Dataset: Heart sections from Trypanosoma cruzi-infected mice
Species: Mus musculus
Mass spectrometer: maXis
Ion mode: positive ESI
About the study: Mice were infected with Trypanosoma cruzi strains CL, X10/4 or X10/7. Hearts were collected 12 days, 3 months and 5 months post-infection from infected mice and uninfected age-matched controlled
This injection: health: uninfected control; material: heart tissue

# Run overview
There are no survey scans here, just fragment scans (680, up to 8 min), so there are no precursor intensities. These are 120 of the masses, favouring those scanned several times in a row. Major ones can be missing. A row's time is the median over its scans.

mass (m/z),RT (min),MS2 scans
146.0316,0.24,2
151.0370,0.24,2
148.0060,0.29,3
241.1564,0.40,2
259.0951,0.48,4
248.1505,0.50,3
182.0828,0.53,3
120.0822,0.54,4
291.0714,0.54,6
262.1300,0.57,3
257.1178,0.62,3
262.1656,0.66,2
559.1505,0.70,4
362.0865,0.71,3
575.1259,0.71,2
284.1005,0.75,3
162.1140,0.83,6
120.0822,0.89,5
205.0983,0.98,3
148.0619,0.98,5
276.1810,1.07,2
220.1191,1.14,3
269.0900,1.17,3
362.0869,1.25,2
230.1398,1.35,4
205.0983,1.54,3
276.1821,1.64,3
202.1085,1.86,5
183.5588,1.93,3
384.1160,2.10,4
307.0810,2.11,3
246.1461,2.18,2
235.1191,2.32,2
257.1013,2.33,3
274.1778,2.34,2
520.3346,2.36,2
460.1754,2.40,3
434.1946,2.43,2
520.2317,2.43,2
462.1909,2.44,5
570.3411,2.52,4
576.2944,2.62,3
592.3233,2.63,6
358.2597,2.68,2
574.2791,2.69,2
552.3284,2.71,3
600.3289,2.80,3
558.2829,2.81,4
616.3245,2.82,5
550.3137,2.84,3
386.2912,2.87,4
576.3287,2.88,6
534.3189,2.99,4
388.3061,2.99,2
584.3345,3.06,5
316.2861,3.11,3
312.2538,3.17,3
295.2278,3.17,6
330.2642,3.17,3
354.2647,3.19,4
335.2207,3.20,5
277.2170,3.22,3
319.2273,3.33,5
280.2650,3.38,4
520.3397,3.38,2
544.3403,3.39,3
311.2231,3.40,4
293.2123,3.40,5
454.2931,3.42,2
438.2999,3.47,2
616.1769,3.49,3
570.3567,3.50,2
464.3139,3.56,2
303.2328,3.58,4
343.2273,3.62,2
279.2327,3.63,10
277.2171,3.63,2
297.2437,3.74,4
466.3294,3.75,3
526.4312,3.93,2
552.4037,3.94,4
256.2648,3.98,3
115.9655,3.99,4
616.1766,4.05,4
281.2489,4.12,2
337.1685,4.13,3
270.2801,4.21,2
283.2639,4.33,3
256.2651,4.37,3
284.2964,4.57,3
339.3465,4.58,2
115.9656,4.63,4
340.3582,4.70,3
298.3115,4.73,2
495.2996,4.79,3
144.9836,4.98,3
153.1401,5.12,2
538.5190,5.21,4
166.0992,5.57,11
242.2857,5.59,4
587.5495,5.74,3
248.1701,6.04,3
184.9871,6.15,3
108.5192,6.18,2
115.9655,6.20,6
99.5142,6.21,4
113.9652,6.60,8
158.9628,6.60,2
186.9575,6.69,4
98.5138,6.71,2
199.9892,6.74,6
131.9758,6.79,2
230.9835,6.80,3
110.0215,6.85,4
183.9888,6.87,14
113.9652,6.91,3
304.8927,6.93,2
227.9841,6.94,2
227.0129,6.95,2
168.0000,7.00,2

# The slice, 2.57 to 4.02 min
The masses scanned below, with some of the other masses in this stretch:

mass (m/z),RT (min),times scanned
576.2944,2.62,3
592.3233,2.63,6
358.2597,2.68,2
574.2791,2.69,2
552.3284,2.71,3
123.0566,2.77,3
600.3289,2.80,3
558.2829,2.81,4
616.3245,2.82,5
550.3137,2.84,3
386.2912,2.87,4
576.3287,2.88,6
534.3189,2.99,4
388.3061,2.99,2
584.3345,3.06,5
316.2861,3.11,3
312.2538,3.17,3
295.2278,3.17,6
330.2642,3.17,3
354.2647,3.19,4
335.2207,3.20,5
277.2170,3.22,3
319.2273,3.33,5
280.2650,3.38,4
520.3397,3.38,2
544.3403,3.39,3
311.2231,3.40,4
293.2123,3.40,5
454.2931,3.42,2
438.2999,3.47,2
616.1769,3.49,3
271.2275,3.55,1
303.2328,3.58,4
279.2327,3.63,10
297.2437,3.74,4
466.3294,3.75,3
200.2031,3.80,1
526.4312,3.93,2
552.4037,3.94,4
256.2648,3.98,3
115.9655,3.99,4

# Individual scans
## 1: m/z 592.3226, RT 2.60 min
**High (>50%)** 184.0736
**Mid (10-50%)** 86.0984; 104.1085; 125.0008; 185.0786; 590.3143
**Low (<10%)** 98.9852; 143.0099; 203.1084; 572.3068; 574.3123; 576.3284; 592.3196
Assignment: Tentatively 2-(prostaglandin H2)-glycero-3-phosphocholine, CCCCCC(O)C=CC1C2CC(OO2)C1CC=CCCCC(=O)OC(CO)COP(=O)([O-])OCC[N+](C)(C)C or a related isomer (C28H50NO10P, [M+H]+). Class: Fatty Acyls.
Structure candidates for C28H50NO10P [M+H]+, most likely first: 2-(prostaglandin H2)-glycero-3-phosphocholine, CCCCCC(O)C=CC1C2CC(OO2)C1CC=CCCCC(=O)OC(CO)COP(=O)([O-])OCC[N+](C)(C)C: 15%; 2-(prostaglandin E2)-glycero-3-phosphocholine, CCCCCC(O)C=CC1C(O)CC(=O)C1CC=CCCCC(=O)OC(CO)COP(=O)([O-])OCC[N+](C)(C)C: 12%; not listed: 73%

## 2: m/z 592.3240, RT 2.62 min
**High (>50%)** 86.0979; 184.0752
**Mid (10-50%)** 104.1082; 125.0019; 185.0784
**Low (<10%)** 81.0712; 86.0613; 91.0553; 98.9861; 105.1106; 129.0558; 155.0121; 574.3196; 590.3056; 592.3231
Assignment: Tentatively 2-(prostaglandin H2)-glycero-3-phosphocholine, CCCCCC(O)C=CC1C2CC(OO2)C1CC=CCCCC(=O)OC(CO)COP(=O)([O-])OCC[N+](C)(C)C or a related isomer (C28H50NO10P, [M+H]+). Class: Fatty Acyls.
Structure candidates for C28H50NO10P [M+H]+, most likely first: 2-(prostaglandin H2)-glycero-3-phosphocholine, CCCCCC(O)C=CC1C2CC(OO2)C1CC=CCCCC(=O)OC(CO)COP(=O)([O-])OCC[N+](C)(C)C: 16%; 2-(prostaglandin E2)-glycero-3-phosphocholine, CCCCCC(O)C=CC1C(O)CC(=O)C1CC=CCCCC(=O)OC(CO)COP(=O)([O-])OCC[N+](C)(C)C: 12%; not listed: 72%

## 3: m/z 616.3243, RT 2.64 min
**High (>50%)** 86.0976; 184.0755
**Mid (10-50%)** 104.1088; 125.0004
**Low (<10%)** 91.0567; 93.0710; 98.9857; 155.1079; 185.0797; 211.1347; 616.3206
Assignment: Tentatively the lipid LPC 22:6;O3 (C30H50NO10P, [M+H]+).

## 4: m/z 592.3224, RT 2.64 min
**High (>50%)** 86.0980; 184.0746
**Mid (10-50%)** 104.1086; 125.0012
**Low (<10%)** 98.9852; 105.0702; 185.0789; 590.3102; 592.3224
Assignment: Tentatively 2-(prostaglandin H2)-glycero-3-phosphocholine, CCCCCC(O)C=CC1C2CC(OO2)C1CC=CCCCC(=O)OC(CO)COP(=O)([O-])OCC[N+](C)(C)C or a related isomer (C28H50NO10P, [M+H]+). Class: Fatty Acyls.
Structure candidates for C28H50NO10P [M+H]+, most likely first: 2-(prostaglandin H2)-glycero-3-phosphocholine, CCCCCC(O)C=CC1C2CC(OO2)C1CC=CCCCC(=O)OC(CO)COP(=O)([O-])OCC[N+](C)(C)C: 16%; 2-(prostaglandin E2)-glycero-3-phosphocholine, CCCCCC(O)C=CC1C(O)CC(=O)C1CC=CCCCC(=O)OC(CO)COP(=O)([O-])OCC[N+](C)(C)C: 12%; not listed: 72%

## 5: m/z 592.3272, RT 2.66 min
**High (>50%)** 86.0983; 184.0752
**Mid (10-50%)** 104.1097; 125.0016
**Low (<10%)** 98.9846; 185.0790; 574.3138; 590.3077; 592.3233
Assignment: Tentatively 2-(prostaglandin H2)-glycero-3-phosphocholine, CCCCCC(O)C=CC1C2CC(OO2)C1CC=CCCCC(=O)OC(CO)COP(=O)([O-])OCC[N+](C)(C)C or a related isomer (C28H50NO10P, [M+H]+). Class: Fatty Acyls.
Structure candidates for C28H50NO10P [M+H]+, most likely first: 2-(prostaglandin H2)-glycero-3-phosphocholine, CCCCCC(O)C=CC1C2CC(OO2)C1CC=CCCCC(=O)OC(CO)COP(=O)([O-])OCC[N+](C)(C)C: 16%; 2-(prostaglandin E2)-glycero-3-phosphocholine, CCCCCC(O)C=CC1C(O)CC(=O)C1CC=CCCCC(=O)OC(CO)COP(=O)([O-])OCC[N+](C)(C)C: 12%; not listed: 72%

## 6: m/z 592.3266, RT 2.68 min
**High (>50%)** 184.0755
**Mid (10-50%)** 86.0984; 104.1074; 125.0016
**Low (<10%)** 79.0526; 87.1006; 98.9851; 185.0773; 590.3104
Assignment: Tentatively 2-(prostaglandin H2)-glycero-3-phosphocholine, CCCCCC(O)C=CC1C2CC(OO2)C1CC=CCCCC(=O)OC(CO)COP(=O)([O-])OCC[N+](C)(C)C or a related isomer (C28H50NO10P, [M+H]+). Class: Fatty Acyls.
Structure candidates for C28H50NO10P [M+H]+, most likely first: 2-(prostaglandin H2)-glycero-3-phosphocholine, CCCCCC(O)C=CC1C2CC(OO2)C1CC=CCCCC(=O)OC(CO)COP(=O)([O-])OCC[N+](C)(C)C: 16%; 2-(prostaglandin E2)-glycero-3-phosphocholine, CCCCCC(O)C=CC1C(O)CC(=O)C1CC=CCCCC(=O)OC(CO)COP(=O)([O-])OCC[N+](C)(C)C: 12%; not listed: 72%

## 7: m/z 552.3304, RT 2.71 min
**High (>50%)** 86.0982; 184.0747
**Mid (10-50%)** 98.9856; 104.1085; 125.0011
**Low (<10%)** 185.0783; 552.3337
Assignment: Tentatively the lipid PC 18:1;O (C26H50NO9P, [M+H]+).

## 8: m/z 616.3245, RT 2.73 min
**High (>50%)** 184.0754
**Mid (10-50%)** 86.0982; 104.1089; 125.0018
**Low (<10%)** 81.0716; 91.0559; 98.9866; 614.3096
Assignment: Tentatively the lipid LPC 22:6;O3 (C30H50NO10P, [M+H]+).

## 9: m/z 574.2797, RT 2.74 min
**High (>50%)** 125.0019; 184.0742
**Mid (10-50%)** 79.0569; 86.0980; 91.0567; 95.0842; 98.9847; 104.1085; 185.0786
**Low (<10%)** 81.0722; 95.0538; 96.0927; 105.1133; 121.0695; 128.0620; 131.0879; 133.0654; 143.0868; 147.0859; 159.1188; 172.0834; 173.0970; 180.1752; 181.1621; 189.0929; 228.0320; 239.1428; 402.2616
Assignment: By mass alone: 104.1085 C5H14NO+, 86.0980 C5H12N+, 81.0722 C6H9+.

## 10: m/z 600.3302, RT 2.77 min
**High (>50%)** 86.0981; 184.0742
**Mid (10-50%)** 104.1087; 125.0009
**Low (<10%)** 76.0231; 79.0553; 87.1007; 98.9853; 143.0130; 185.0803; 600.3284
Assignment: Ion C30H51NO9P+, likely [M+H]+ of C30H50NO9P; structure open. Class: Glycerophospholipids.

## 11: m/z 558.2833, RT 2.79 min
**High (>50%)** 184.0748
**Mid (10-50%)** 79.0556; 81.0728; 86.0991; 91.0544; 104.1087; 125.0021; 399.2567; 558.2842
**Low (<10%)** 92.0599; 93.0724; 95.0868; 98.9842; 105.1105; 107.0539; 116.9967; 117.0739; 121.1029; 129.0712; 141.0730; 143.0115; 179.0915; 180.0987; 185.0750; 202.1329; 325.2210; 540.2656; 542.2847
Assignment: By mass alone: 121.1029 C9H13+, 104.1087 C5H14NO+, 93.0724 C7H9+, 79.0556 C6H7+.

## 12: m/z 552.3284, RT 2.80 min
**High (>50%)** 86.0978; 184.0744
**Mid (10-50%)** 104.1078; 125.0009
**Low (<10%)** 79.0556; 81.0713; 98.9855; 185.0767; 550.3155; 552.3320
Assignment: Tentatively the lipid PC 18:1;O (C26H50NO9P, [M+H]+).

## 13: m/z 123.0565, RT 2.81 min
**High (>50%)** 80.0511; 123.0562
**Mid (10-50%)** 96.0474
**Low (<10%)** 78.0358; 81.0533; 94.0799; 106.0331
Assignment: Losses from the precursor: HNCO to 80.0511, CH3NO to 78.0358. [M+H]+ of C6H6N2O, probably Nicotinamide, NC(=O)c1cccnc1. Class: Pyridines and derivatives. A better scan would help confirm this.
Structure candidates for C6H6N2O [M+H]+, most likely first: Nicotinamide, NC(=O)c1cccnc1: 85%; not listed: 15%

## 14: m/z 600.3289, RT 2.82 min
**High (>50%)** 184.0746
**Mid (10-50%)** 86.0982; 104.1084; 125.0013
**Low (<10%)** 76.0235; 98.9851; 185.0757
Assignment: Ion C30H51NO9P+, likely [M+H]+ of C30H50NO9P; structure open. Class: Glycerophospholipids.

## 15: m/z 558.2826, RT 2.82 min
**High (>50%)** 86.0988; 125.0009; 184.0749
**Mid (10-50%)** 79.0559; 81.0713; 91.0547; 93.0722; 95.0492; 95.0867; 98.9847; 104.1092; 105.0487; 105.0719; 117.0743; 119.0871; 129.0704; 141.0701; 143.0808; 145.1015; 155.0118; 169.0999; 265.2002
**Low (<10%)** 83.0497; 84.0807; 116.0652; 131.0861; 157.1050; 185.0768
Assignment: By mass alone: 104.1092 C5H14NO+, 93.0722 C7H9+, 86.0988 C5H12N+, 81.0713 C6H9+, 79.0559 C6H7+. Tentative formulas, best first: C27H45NO9P+ 0.35.

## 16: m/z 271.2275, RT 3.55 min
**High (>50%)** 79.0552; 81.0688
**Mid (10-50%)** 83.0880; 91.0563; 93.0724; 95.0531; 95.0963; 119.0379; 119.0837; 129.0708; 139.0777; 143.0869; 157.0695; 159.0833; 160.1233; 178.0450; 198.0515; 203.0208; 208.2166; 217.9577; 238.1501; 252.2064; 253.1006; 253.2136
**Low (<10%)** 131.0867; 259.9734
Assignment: Best ion formula, uncertain: C16H31O3+.

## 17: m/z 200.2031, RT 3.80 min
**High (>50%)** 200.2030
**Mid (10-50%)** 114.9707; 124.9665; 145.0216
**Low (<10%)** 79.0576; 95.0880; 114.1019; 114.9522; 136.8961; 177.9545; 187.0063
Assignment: The ion is C12H26NO+. A better scan would help confirm this.

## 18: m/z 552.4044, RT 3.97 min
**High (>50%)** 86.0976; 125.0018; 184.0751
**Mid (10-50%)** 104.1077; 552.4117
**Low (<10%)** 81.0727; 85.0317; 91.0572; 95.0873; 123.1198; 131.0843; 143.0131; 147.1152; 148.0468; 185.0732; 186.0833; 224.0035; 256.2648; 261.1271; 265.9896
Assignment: LPC 20:0, C28H58NO7P, [M+H]+; lysophosphatidylcholine by its class-specific fragments.

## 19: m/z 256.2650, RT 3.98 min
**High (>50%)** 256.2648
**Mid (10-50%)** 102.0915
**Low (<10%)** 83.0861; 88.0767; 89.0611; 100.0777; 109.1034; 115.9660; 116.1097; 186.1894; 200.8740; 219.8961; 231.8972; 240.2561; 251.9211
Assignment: Ion C16H34NO+, likely [M+H]+ of C16H33NO; structure open. Class: Fatty Acyls.

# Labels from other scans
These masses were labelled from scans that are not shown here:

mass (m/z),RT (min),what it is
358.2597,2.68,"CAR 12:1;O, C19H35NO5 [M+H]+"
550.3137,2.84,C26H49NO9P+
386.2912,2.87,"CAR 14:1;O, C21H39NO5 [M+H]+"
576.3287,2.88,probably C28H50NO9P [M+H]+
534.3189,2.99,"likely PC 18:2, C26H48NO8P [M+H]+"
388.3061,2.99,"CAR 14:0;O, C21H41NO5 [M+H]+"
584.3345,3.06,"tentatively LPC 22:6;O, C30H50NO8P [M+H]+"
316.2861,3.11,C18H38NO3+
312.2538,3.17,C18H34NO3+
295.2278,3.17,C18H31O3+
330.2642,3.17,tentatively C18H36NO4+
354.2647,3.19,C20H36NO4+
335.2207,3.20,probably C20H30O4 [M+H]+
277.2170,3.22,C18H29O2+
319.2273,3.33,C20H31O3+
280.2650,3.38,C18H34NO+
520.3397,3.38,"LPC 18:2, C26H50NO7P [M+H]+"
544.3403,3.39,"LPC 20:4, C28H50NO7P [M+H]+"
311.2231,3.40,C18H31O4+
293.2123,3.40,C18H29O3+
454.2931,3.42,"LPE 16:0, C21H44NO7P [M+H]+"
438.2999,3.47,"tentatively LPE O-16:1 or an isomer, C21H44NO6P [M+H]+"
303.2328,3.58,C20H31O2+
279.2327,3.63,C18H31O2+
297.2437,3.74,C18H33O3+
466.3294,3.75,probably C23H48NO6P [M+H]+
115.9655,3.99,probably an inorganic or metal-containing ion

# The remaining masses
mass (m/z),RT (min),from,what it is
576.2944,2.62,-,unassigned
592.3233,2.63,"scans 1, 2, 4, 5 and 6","tentatively 2-(prostaglandin H2)-glycero-3-phosphocholine or an isomer, C28H50NO10P [M+H]+"
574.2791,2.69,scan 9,unassigned
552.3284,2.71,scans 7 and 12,"tentatively PC 18:1;O, C26H50NO9P [M+H]+"
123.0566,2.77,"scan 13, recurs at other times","likely Nicotinamide, C6H6N2O [M+H]+ (perhaps background, or a peak's tail)"
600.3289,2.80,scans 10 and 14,probably C30H50NO9P [M+H]+
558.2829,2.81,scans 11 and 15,unassigned
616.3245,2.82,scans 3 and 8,"tentatively LPC 22:6;O3, C30H50NO10P [M+H]+"
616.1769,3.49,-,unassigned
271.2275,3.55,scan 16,tentatively C16H31O3+
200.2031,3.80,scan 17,probably C12H26NO+
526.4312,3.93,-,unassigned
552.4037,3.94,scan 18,"LPC 20:0, C28H58NO7P [M+H]+"
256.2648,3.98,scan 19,probably C16H33NO [M+H]+